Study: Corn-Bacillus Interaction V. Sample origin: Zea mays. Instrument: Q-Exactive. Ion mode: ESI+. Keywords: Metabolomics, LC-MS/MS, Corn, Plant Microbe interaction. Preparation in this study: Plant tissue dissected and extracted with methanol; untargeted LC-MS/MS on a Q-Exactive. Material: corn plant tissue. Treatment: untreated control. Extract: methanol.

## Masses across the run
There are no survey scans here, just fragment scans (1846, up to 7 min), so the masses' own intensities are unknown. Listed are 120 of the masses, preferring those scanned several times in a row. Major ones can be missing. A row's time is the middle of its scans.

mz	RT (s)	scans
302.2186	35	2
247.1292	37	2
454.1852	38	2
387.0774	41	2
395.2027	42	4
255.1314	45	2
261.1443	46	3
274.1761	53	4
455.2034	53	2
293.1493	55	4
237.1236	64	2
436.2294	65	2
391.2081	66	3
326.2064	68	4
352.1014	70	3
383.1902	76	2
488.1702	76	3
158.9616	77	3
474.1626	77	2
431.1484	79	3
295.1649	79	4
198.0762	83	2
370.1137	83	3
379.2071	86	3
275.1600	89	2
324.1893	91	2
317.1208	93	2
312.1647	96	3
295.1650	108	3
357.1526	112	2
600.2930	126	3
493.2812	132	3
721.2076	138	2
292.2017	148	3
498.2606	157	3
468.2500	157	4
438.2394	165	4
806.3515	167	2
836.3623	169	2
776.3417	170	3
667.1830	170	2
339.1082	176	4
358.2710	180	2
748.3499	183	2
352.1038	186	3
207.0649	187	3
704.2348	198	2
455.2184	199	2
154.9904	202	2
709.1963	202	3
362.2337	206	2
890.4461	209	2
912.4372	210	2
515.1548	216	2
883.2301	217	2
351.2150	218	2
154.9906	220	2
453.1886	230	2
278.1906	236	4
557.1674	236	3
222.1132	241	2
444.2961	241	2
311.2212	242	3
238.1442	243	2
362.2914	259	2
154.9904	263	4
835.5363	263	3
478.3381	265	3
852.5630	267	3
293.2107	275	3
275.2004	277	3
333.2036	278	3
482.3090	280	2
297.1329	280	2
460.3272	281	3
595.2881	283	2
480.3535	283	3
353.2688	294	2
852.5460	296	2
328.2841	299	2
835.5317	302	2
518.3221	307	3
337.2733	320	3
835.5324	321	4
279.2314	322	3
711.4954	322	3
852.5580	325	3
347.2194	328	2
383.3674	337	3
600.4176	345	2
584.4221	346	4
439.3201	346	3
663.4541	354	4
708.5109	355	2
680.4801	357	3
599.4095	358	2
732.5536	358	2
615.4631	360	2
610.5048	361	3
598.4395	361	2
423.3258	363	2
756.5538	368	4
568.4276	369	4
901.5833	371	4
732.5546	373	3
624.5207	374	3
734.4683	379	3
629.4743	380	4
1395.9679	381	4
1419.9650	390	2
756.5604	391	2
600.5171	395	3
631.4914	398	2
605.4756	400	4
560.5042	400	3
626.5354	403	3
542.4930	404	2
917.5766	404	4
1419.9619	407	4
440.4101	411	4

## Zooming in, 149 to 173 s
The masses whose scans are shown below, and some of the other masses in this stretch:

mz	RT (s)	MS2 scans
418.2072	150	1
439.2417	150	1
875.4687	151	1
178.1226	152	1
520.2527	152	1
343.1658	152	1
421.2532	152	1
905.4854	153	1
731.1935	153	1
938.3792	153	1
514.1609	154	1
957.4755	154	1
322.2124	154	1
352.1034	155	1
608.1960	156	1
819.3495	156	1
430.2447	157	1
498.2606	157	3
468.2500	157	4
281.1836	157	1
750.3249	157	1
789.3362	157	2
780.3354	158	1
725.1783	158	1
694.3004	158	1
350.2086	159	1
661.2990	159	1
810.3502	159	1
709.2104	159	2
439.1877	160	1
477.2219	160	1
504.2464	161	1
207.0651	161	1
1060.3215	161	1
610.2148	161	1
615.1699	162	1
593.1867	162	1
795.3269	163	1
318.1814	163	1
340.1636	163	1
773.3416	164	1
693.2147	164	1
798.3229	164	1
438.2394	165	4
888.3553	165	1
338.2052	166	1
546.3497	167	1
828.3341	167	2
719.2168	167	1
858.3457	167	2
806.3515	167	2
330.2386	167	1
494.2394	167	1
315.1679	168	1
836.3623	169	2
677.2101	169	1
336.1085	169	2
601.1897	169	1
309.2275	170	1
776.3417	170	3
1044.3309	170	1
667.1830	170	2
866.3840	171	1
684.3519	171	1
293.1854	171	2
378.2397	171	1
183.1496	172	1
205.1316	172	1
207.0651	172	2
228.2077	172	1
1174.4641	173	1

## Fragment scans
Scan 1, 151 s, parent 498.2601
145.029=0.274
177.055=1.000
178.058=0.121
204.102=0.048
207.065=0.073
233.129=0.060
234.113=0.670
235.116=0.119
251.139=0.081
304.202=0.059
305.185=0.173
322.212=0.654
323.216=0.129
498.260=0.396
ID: Tentative: Di-feruloyl-spermidine (C27H35N3O6, [M+H]+), COc1cc(C=CC(=O)NCCCCNCCCNC(=O)C=Cc2ccc(O)c(OC)c2)ccc1O, or a close isomer. Belongs to Benzenoids / Phenols.
Annotated peaks:
- 145.029: C9H5O2+
- 177.055: C10H9O3+
- 234.113: C13H16NO3+
- 305.185: C17H25N2O3+ loss of C10H11NO3
- 322.212: C17H28N3O3+ loss of C10H8O3
- 498.260: precursor

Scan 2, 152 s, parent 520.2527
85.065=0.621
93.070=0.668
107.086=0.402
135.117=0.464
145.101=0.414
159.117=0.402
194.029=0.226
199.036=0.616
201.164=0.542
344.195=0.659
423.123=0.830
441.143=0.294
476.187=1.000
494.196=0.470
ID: Small ions: 159.117 C12H15+, 145.101 C11H13+, 135.117 C10H15+, 107.086 C8H11+, 93.070 C7H9+.

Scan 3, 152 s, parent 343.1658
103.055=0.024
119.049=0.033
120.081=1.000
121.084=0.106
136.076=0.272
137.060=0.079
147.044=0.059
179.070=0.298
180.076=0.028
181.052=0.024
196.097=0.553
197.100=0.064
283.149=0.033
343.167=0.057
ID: C19H23N2O4+; most likely C19H22N2O4 as [M+H]+. No structure assigned. (p = 0.97).
Chance of each structure for C19H22N2O4 [M+H]+:
- COC(=O)C(Cc1ccc(O)cc1)NC(=O)C(N)Cc1ccccc1 (in silico) (0.19)
- not listed (0.81)
Annotated peaks:
- 120.081: C8H10N+
- 136.076: C8H10NO+
- 137.060: C8H9O2+
- 147.044: C9H7O2+ loss of C10H16N2O2
- 179.070: C10H11O3+ loss of C9H12N2O
- 196.097: C10H14NO3+ loss of C9H9NO
- 343.167: precursor

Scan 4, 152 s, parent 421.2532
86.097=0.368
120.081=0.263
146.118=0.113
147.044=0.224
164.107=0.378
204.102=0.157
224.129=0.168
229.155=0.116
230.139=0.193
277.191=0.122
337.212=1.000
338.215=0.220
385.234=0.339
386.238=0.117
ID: Ion formula probably C19H37N2O8+. (p = 0.56).
Chance of each structure for C19H36N2O8 [M+H]+:
- COC(=O)C(CC(C)C)NC(=O)C(CC(C)C)NCC(=O)C(O)C(O)C(O)CO (in silico) (0.15)
- not listed (0.85)
Annotated peaks:
- 86.097: C5H12N+
- 120.081: C8H10N+
- 146.118: C7H16NO2+
- 147.044: C9H7O2+
- 164.107: C10H14NO+
- 204.102: C12H14NO2+
- 224.129: C12H18NO3+
- 229.155: C11H21N2O3+ loss of C8H16O5
- 230.139: C11H20NO4+ loss of C8H17NO4
- 277.191: C16H25N2O2+
- 337.212: C18H29N2O4+
- 385.234: C19H33N2O6+ loss of 2 H2O

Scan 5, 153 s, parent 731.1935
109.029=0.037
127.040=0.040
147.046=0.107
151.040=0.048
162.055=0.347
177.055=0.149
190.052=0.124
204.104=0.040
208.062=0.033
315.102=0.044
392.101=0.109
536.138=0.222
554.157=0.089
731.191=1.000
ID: Small ions: 109.029 C6H5O2+.

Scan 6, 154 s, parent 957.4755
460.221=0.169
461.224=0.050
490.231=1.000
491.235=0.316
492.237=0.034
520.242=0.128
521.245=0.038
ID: [2M+Na]+ of C26H33N3O5; a weak lead is COc1cc(C=CC(=O)NCCCCN(CCCN)C(=O)C=Cc2ccc(O)cc2)ccc1O or something close to it. (p = 0.52) Class: Cinnamic acids and derivatives. Another ion of the same compound would help confirm this.

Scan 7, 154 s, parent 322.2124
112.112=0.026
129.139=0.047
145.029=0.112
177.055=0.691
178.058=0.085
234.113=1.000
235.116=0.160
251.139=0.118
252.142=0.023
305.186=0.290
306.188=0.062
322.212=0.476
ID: Ion formula C17H28N3O3+; adduct and structure open. (p = 0.99). Class: Phenols.
Annotated peaks:
- 129.139: C7H17N2+ loss of C10H11NO3
- 145.029: C9H5O2+
- 177.055: C10H9O3+ loss of C7H19N3
- 234.113: C13H16NO3+ loss of C4H12N2
- 251.139: C13H19N2O3+ loss of C4H9N
- 305.186: C17H25N2O3+ loss of NH3
- 322.212: precursor

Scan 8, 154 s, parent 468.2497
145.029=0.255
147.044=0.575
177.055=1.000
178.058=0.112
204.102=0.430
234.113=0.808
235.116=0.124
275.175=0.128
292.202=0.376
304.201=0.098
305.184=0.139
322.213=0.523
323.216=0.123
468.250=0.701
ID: Comes out with scan 6, and the two masses fit one molecule, C26H33N3O5, as [2M+Na]+ there and [M+H]+ here. The ion is then C26H34N3O5+.
Annotated peaks:
- 145.029: C9H5O2+
- 147.044: C9H7O2+
- 177.055: C10H9O3+
- 204.102: C12H14NO2+
- 234.113: C13H16NO3+
- 275.175: C16H23N2O2+ loss of C10H11NO3
- 292.202: C16H26N3O2+ loss of C10H8O3
- 304.201: C17H26N3O2+ loss of C9H8O3
- 322.213: C17H28N3O3+ loss of C9H6O2
- 468.250: precursor

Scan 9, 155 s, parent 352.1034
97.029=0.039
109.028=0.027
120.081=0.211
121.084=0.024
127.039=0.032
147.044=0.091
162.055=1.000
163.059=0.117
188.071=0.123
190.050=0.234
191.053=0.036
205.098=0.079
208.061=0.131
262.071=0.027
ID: Ion formula C16H18NO8+; adduct and structure open. A better scan would help confirm this. (p = 0.94).
Annotated peaks:
- 120.081: C8H10N+
- 147.044: C9H7O2+
- 162.055: C9H8NO2+ loss of C7H10O6
- 188.071: C11H10NO2+ loss of C5H8O6
- 190.050: C10H8NO3+ loss of C6H10O5
- 208.061: C10H10NO4+ loss of C6H8O4

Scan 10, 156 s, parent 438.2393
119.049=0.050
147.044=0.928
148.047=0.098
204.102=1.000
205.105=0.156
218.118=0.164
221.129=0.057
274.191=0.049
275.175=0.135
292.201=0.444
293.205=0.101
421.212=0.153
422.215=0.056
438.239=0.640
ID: Ion formula C25H32N3O4+; adduct and structure open. (p = 1.00).
Annotated peaks:
- 119.049: C8H7O+
- 147.044: C9H7O2+
- 204.102: C12H14NO2+
- 218.118: C13H16NO2+
- 221.129: C12H17N2O2+
- 274.191: C16H24N3O+ loss of C9H8O3
- 275.175: C16H23N2O2+ loss of C9H9NO2
- 292.201: C16H26N3O2+ loss of C9H6O2
- 421.212: C25H29N2O4+ loss of NH3
- 438.239: precursor

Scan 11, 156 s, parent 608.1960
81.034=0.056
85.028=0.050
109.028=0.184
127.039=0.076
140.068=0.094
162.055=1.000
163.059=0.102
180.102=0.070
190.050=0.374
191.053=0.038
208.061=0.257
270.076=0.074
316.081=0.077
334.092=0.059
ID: Ion formula probably C28H34NO14+. A better scan would help confirm this. (p = 0.66).
Annotated peaks:
- 81.034: C5H5O+
- 85.028: C4H5O2+
- 109.028: C6H5O2+
- 127.039: C6H7O3+
- 162.055: C9H8NO2+
- 180.102: C10H14NO2+
- 190.050: C10H8NO3+
- 208.061: C10H10NO4+
- 270.076: C15H12NO4+
- 316.081: C16H14NO6+
- 334.092: C16H16NO7+

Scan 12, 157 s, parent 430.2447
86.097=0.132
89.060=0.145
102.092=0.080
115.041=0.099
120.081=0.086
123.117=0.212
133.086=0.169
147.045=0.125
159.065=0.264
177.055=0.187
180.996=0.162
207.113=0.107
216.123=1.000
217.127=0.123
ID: Small ions: 123.117 C9H15+, 120.081 C8H10N+, 102.092 C5H12NO+, 89.060 C4H9O2+, 86.097 C5H12N+.

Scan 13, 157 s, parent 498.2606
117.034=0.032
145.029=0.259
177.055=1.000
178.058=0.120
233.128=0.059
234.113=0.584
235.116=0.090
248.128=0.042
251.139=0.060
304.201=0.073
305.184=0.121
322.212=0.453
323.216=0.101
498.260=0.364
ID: Di-feruloyl-spermidine, C27H35N3O6, [M+H]+, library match (level 2). SMILES COc1cc(C=CC(=O)NCCCCNCCCNC(=O)C=Cc2ccc(O)c(OC)c2)ccc1O. (Benzenoids / Phenols).
Annotated peaks:
- 145.029: C9H5O2+
- 177.055: C10H9O3+ feruloyl acylium
- 234.113: C13H16NO3+ from *CCCNC(=O)C=Cc1ccc(O)c(OC)c1
- 322.212: C17H28N3O3+ loss of C10H8O3
- 498.260: precursor

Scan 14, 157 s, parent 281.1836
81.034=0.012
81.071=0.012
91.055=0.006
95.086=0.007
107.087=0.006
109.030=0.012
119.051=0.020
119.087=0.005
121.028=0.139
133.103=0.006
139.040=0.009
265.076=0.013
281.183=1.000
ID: [M+Na]+ of C13H26N2O3; probably Leu-leu-ome, COC(=O)C(CC(C)C)NC(=O)C(N)CC(C)C or a near isomer. (p = 0.72). Class: Carboxylic acids and derivatives. Another ion of the same compound would help confirm this.
Annotated peaks:
- 81.034: C5H5O+
- 81.071: C6H9+
- 91.055: C7H7+
- 95.086: C7H11+ loss of C6H15N2NaO3
- 121.028: C7H5O2+
- 139.040: C7H7O3+
- 281.183: precursor

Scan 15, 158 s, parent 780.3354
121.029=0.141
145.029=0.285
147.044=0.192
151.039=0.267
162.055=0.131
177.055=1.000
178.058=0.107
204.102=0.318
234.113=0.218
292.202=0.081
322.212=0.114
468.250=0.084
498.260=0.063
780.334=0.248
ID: Ion formula probably C40H50N3O13+. (p = 0.52).
Annotated peaks:
- 121.029: C7H5O2+
- 145.029: C9H5O2+
- 147.044: C9H7O2+
- 151.039: C8H7O3+
- 162.055: C9H8NO2+
- 177.055: C10H9O3+
- 204.102: C12H14NO2+
- 234.113: C13H16NO3+
- 292.202: C16H26N3O2+
- 322.212: C17H28N3O3+
- 468.250: C26H34N3O5+
- 498.260: C27H36N3O6+
- 780.334: precursor

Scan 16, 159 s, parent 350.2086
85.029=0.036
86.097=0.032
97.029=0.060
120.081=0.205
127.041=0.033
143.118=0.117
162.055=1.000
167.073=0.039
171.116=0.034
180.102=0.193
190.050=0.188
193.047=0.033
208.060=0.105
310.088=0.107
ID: C18H28N3O4+; most likely C18H27N3O4 as [M+H]+. No structure assigned. (p = 0.93).
Chance of each structure for C18H27N3O4 [M+H]+:
- COC(=O)C(Cc1ccccc1)NC(=O)C(NC(=O)C(C)N)C(C)C (in silico) (0.14)
- not listed (0.86)
Annotated peaks:
- 97.029: C5H5O2+
- 120.081: C8H10N+
- 143.118: C7H15N2O+
- 162.055: C9H8NO2+ loss of C9H20N2O2
- 180.102: C10H14NO2+ loss of C8H14N2O2
- 190.050: C10H8NO3+ loss of C8H20N2O
- 208.060: C10H10NO4+ loss of C8H18N2

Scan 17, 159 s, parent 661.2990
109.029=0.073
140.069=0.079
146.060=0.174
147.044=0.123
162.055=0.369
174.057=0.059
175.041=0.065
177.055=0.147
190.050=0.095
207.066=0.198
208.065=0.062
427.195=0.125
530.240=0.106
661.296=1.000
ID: Ion formula probably C32H42N6NaO8+. Another ion of the same compound would help confirm this. (p = 0.60).
Annotated peaks:
- 109.029: C6H5O2+
- 140.069: C5H11NNaO2+
- 146.060: C9H8NO+
- 147.044: C9H7O2+
- 162.055: C9H8NO2+
- 177.055: C10H9O3+
- 190.050: C10H8NO3+
- 661.296: precursor

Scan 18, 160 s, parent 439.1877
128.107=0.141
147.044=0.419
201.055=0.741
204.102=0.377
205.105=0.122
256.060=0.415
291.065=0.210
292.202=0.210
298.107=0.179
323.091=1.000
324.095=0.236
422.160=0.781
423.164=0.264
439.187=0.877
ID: C24H27N2O6+; most likely C24H26N2O6 as [M+H]+. No structure assigned. (p = 0.73).
Annotated peaks:
- 128.107: C7H14NO+
- 147.044: C9H7O2+
- 201.055: C12H9O3+
- 204.102: C12H14NO2+
- 256.060: C14H10NO4+ loss of C10H17NO2
- 291.065: C18H11O4+ loss of C6H16N2O2
- 298.107: C17H16NO4+ loss of C7H11NO2
- 323.091: C19H15O5+ loss of C5H12N2O
- 422.160: C24H24NO6+ loss of NH3
- 439.187: precursor

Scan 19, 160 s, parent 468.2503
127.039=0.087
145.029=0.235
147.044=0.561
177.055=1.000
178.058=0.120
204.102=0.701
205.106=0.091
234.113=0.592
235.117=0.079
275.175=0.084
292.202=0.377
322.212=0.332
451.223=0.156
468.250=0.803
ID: Elutes with scan 6, and the two masses fit one molecule, C26H33N3O5, as [2M+Na]+ there and [M+H]+ here. That would make the ion C26H34N3O5+.
Annotated peaks:
- 127.039: C6H7O3+
- 145.029: C9H5O2+
- 147.044: C9H7O2+
- 177.055: C10H9O3+
- 204.102: C12H14NO2+
- 234.113: C13H16NO3+
- 275.175: C16H23N2O2+ loss of C10H11NO3
- 292.202: C16H26N3O2+ loss of C10H8O3
- 322.212: C17H28N3O3+ loss of C9H6O2
- 451.223: C26H31N2O5+ loss of NH3
- 468.250: precursor

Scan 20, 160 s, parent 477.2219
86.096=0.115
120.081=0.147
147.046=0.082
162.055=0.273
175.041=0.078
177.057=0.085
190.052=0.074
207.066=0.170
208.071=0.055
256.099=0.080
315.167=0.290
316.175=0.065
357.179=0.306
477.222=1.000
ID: Ion formula probably C22H34N2NaO8+. Another ion of the same compound would help confirm this. (p = 0.63).
Annotated peaks:
- 86.096: C5H12N+
- 120.081: C8H10N+
- 162.055: C9H8NO2+
- 177.057: C13H7N+•
- 207.066: C11H11O4+
- 256.099: C18H12N2+•
- 315.167: C16H24N2NaO3+ loss of C6H10O5
- 477.222: precursor

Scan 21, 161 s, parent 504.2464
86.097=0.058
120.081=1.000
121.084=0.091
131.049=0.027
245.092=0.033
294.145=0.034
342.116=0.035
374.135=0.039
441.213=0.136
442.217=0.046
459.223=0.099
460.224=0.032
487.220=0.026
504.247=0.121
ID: C27H35N3NaO5+; most likely C27H35N3O5 as [M+Na]+. No structure assigned. Another ion of the same compound would help confirm this. (p = 0.78).
Annotated peaks:
- 86.097: C5H12N+
- 120.081: C8H10N+
- 441.213: C26H30N2NaO3+ loss of CH5NO2
- 459.223: C26H32N2NaO4+ loss of CH3NO
- 504.247: precursor

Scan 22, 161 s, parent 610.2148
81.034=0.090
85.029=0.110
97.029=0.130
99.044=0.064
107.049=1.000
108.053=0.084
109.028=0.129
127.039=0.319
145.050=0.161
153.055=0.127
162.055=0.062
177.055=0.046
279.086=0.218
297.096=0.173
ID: Ion formula probably C28H36NO14+. (p = 0.70).
Annotated peaks:
- 81.034: C5H5O+
- 85.029: C4H5O2+
- 97.029: C5H5O2+
- 99.044: C5H7O2+
- 107.049: C7H7O+
- 109.028: C6H5O2+
- 127.039: C6H7O3+
- 145.050: C6H9O4+
- 153.055: C8H9O3+
- 162.055: C9H8NO2+
- 177.055: C10H9O3+
- 279.086: C14H15O6+
- 297.096: C14H17O7+

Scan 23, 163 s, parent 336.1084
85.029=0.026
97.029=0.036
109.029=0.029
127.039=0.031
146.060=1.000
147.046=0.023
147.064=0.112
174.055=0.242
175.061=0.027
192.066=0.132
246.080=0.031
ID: Ion formula C16H18NO7+; adduct and structure open. (p = 1.00).
Chance of each structure for C16H19NO8 [M+H-H2O]+:
- 2-oxindole-3-acetyl-glucose, O=C(CC1C(=O)Nc2ccccc21)OC1OC(CO)C(O)C(O)C1O (0.08)
- O=C(CC1C(=O)Nc2ccccc21)OCC1OC(O)C(O)C(O)C1O (in silico) (0.05)
- not listed (0.87)
Annotated peaks:
- 146.060: C9H8NO+ loss of C7H10O6
- 174.055: C10H8NO2+ loss of C6H10O5
- 192.066: C10H10NO3+ loss of C6H8O4

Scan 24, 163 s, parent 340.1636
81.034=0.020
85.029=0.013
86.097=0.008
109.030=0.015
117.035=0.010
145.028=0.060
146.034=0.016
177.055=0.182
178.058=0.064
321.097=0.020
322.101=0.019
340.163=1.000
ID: C17H23N3NaO3+; most likely C17H23N3O3 as [M+Na]+. No structure assigned. (p = 0.93). Class: Carboxylic acids and derivatives. Another ion of the same compound would help confirm this.
Annotated peaks:
- 81.034: C5H5O+
- 85.029: C4H5O2+
- 86.097: C5H12N+
- 109.030: C6H5O2+
- 145.028: C9H5O2+ loss of C8H18N3NaO
- 177.055: C10H9O3+ loss of C7H14N3Na
- 340.163: precursor

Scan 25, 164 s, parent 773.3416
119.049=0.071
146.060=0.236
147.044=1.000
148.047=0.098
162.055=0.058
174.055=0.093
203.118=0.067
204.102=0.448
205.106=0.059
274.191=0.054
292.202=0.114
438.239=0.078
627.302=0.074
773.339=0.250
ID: Ion formula probably C38H50N6NaO10+. Another ion of the same compound would help confirm this. (p = 0.51).
Annotated peaks:
- 119.049: C8H7O+
- 146.060: C9H8NO+
- 147.044: C9H7O2+
- 162.055: C9H8NO2+
- 174.055: C10H8NO2+
- 203.118: C12H15N2O+
- 204.102: C12H14NO2+
- 274.191: C16H24N3O+

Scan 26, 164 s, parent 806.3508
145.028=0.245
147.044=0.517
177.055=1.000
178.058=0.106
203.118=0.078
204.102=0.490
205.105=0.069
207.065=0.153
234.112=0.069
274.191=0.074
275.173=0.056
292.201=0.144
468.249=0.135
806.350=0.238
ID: C42H52N3O13+; most likely C42H51N3O13 as [M+H]+. No structure assigned. A better scan would help confirm this. (p = 0.84).
Annotated peaks:
- 145.028: C9H5O2+
- 147.044: C9H7O2+
- 177.055: C10H9O3+
- 203.118: C12H15N2O+
- 204.102: C12H14NO2+
- 207.065: C11H11O4+
- 234.112: C13H16NO3+
- 274.191: C16H24N3O+
- 292.201: C16H26N3O2+
- 468.249: C26H34N3O5+
- 806.350: precursor

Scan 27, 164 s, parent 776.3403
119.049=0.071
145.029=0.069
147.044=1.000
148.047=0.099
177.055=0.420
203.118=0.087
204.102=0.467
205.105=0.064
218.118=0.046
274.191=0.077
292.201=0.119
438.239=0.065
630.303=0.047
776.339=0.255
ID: C41H50N3O12+; most likely C41H49N3O12 as [M+H]+. No structure assigned. (p = 0.96).
Annotated peaks:
- 119.049: C8H7O+
- 145.029: C9H5O2+
- 147.044: C9H7O2+
- 177.055: C10H9O3+
- 203.118: C12H15N2O+
- 204.102: C12H14NO2+
- 218.118: C13H16NO2+
- 274.191: C16H24N3O+
- 292.201: C16H26N3O2+
- 438.239: C25H32N3O4+
- 776.339: precursor

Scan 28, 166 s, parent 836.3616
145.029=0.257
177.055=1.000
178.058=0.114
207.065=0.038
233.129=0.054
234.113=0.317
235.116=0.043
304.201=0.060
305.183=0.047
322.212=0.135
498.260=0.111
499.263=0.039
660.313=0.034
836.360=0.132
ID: C43H54N3O14+; most likely C43H53N3O14 as [M+H]+. No structure assigned. (p = 0.81).
Annotated peaks:
- 145.029: C9H5O2+
- 177.055: C10H9O3+
- 233.129: C13H17N2O2+
- 234.113: C13H16NO3+
- 304.201: C17H26N3O2+
- 322.212: C17H28N3O3+
- 498.260: C27H36N3O6+
- 836.360: precursor

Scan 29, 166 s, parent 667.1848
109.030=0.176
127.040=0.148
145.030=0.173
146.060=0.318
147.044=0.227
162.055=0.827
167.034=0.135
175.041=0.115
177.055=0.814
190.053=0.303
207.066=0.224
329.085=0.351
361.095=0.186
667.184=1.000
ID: Ion formula C28H36NaO17+; adduct and structure open. (p = 0.95). Class: Carboxylic acids and derivatives. A better scan would help confirm this.
Annotated peaks:
- 109.030: C6H5O2+
- 147.044: C9H7O2+
- 167.034: C8H7O4+
- 177.055: C10H9O3+
- 207.066: C11H11O4+
- 361.095: C11H21O13+
- 667.184: precursor

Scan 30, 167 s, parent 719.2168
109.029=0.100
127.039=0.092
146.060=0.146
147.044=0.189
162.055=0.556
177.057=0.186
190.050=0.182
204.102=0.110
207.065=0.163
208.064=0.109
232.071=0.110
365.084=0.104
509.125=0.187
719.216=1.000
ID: Ion formula C32H40NaO17+; adduct and structure open. A better scan would help confirm this.

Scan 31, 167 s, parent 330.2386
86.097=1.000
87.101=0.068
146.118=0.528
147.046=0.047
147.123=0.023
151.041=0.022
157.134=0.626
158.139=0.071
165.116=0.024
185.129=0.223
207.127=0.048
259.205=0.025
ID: C16H32N3O4+; most likely C16H31N3O4 as [M+H]+. No structure assigned. (p = 0.98). Class: Polypeptides.
Annotated peaks:
- 86.097: C5H12N+
- 146.118: C7H16NO2+ loss of C9H16N2O2
- 157.134: C8H17N2O+ loss of C8H15NO3
- 185.129: C9H17N2O2+ loss of C7H15NO2

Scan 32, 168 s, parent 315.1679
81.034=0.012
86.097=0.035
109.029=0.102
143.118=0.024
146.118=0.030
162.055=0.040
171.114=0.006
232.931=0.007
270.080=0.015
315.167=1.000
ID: C16H24N2NaO3+; most likely C16H24N2O3 as [M+Na]+. No structure assigned. (p = 0.91). Class: Carboxylic acids and derivatives. Another ion of the same compound would help confirm this.
Annotated peaks:
- 81.034: C5H5O+
- 86.097: C5H12N+
- 109.029: C6H5O2+
- 143.118: C7H15N2O+ loss of C9H9NaO2
- 146.118: C7H16NO2+ loss of C9H8NNaO
- 162.055: C9H8NO2+ loss of C7H16NNaO
- 315.167: precursor

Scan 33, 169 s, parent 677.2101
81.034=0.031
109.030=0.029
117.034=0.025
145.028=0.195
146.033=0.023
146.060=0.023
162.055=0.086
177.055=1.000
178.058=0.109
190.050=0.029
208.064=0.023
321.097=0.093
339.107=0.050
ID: helonioside A, COc1cc(C=CC(=O)OCC2OC(CO)(OC3OC(CO)C(O)C(O)C3O)C(OC(=O)C=Cc3ccc(O)c(OC)c3)C2O)ccc1O or a close isomer (C32H38O17, [M+H-H2O]+). (p = 0.94). Class: Cinnamic acids and derivatives.
Annotated peaks:
- 145.028: C9H5O2+
- 177.055: C10H9O3+
- 321.097: C16H17O7+
- 339.107: C16H19O8+

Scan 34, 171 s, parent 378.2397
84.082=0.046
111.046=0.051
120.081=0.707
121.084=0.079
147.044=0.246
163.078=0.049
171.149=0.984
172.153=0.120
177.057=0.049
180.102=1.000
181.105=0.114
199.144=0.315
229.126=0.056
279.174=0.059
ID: C20H32N3O4+; most likely C20H31N3O4 as [M+H]+. No structure assigned. (p = 0.97). Class: Polypeptides.
Chance of each structure for C20H31N3O4 [M+H]+:
- COC(=O)C(Cc1ccccc1)NC(=O)C(NC(=O)C(N)C(C)C)C(C)C (in silico) (0.21)
- not listed (0.79)
Annotated peaks:
- 84.082: C5H10N+
- 120.081: C8H10N+
- 147.044: C9H7O2+
- 171.149: C9H19N2O+
- 180.102: C10H14NO2+ loss of C10H18N2O2
- 199.144: C10H19N2O2+ loss of C10H13NO2

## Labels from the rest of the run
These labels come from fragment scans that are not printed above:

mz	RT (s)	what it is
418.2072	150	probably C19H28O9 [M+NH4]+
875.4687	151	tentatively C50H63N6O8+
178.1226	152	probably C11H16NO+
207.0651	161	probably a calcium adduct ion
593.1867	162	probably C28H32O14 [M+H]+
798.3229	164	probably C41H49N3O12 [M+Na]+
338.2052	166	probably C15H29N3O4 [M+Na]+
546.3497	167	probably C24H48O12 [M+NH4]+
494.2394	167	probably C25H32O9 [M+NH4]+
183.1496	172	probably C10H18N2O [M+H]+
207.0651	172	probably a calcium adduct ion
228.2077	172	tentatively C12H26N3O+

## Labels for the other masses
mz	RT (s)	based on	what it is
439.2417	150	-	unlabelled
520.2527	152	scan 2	unlabelled
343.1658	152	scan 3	probably C19H22N2O4 [M+H]+
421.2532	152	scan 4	tentatively C19H37N2O8+
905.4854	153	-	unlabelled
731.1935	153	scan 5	unlabelled
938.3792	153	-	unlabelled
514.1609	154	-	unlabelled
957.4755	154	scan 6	tentatively COc1cc(C=CC(=O)NCCCCN(CCCN)C(=O)C=Cc2ccc(O)cc2)ccc1O or an isomer, C26H33N3O5 [2M+Na]+
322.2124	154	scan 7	C17H28N3O3+
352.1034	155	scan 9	probably C16H18NO8+
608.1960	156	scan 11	tentatively C28H34NO14+
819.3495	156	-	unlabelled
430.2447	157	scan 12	unlabelled
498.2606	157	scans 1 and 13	putatively Di-feruloyl-spermidine, C27H35N3O6 [M+H]+
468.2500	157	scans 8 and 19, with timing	probably [M+H]+ of the molecule that gives 957.4755 (C26H33N3O5)
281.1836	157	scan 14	likely Leu-leu-ome or an isomer, C13H26N2O3 [M+Na]+
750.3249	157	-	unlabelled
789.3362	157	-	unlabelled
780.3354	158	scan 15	tentatively C40H50N3O13+
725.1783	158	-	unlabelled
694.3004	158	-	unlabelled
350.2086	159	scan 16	probably C18H27N3O4 [M+H]+
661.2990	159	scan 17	tentatively C32H42N6NaO8+
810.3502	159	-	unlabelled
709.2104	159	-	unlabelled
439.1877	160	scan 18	probably C24H26N2O6 [M+H]+
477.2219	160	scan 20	tentatively C22H34N2NaO8+
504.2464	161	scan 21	probably C27H35N3O5 [M+Na]+
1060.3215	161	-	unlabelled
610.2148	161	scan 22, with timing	probably [M+NH4]+ of the molecule that gives 593.1867 (C28H32O14)
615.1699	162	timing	probably [M+Na]+ of the molecule that gives 593.1867 (C28H32O14)
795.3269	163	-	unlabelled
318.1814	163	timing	probably [M+H]+ of the molecule that gives 340.1636 (C17H23N3O3)
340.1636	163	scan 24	probably C17H23N3O3 [M+Na]+
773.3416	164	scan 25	tentatively C38H50N6NaO10+
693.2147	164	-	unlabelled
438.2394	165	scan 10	C25H32N3O4+
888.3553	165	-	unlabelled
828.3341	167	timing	probably [M+Na]+ of the molecule that gives 806.3515 (C42H51N3O13)
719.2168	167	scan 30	probably C32H40NaO17+
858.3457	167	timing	probably [M+Na]+ of the molecule that gives 836.3623 (C43H53N3O14)
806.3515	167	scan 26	probably C42H51N3O13 [M+H]+
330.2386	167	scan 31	probably C16H31N3O4 [M+H]+
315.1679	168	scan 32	probably C16H24N2O3 [M+Na]+
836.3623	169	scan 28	probably C43H53N3O14 [M+H]+
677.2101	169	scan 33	helonioside A or an isomer, C32H38O17 [M+H-H2O]+
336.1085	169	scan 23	C16H18NO7+
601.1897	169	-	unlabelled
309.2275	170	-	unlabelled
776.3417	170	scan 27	probably C41H49N3O12 [M+H]+
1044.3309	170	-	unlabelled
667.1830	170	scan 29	probably C28H36NaO17+
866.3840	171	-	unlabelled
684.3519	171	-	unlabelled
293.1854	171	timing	probably [M+H]+ of the molecule that gives 315.1679 (C16H24N2O3)
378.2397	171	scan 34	probably C20H31N3O4 [M+H]+
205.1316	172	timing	probably [M+Na]+ of the molecule that gives 183.1496 (C10H18N2O)
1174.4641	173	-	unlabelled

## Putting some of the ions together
- At 154 s, 2 masses probably come from one molecule, tentatively COc1cc(C=CC(=O)NCCCCN(CCCN)C(=O)C=Cc2ccc(O)cc2)ccc1O or an isomer (C26H33N3O5): 957.4755 [2M+Na]+ and 468.2500 [M+H]+.
- At 162 s, 3 masses probably come from one molecule, C28H32O14: 593.1867 [M+H]+, 615.1699 [M+Na]+ and 610.2148 [M+NH4]+.
- At 163 s, 2 masses probably come from one molecule, C17H23N3O3: 340.1636 [M+Na]+ and 318.1814 [M+H]+.
- At 167 s, 2 masses probably come from one molecule, C42H51N3O13: 806.3515 [M+H]+ and 828.3341 [M+Na]+.
- At 168 s, 2 masses probably come from one molecule, C16H24N2O3: 315.1679 [M+Na]+ and 293.1854 [M+H]+.
- At 169 s, 2 masses probably come from one molecule, C43H53N3O14: 836.3623 [M+H]+ and 858.3457 [M+Na]+.
- At 172 s, 2 masses probably come from one molecule, C10H18N2O: 183.1496 [M+H]+ and 205.1316 [M+Na]+.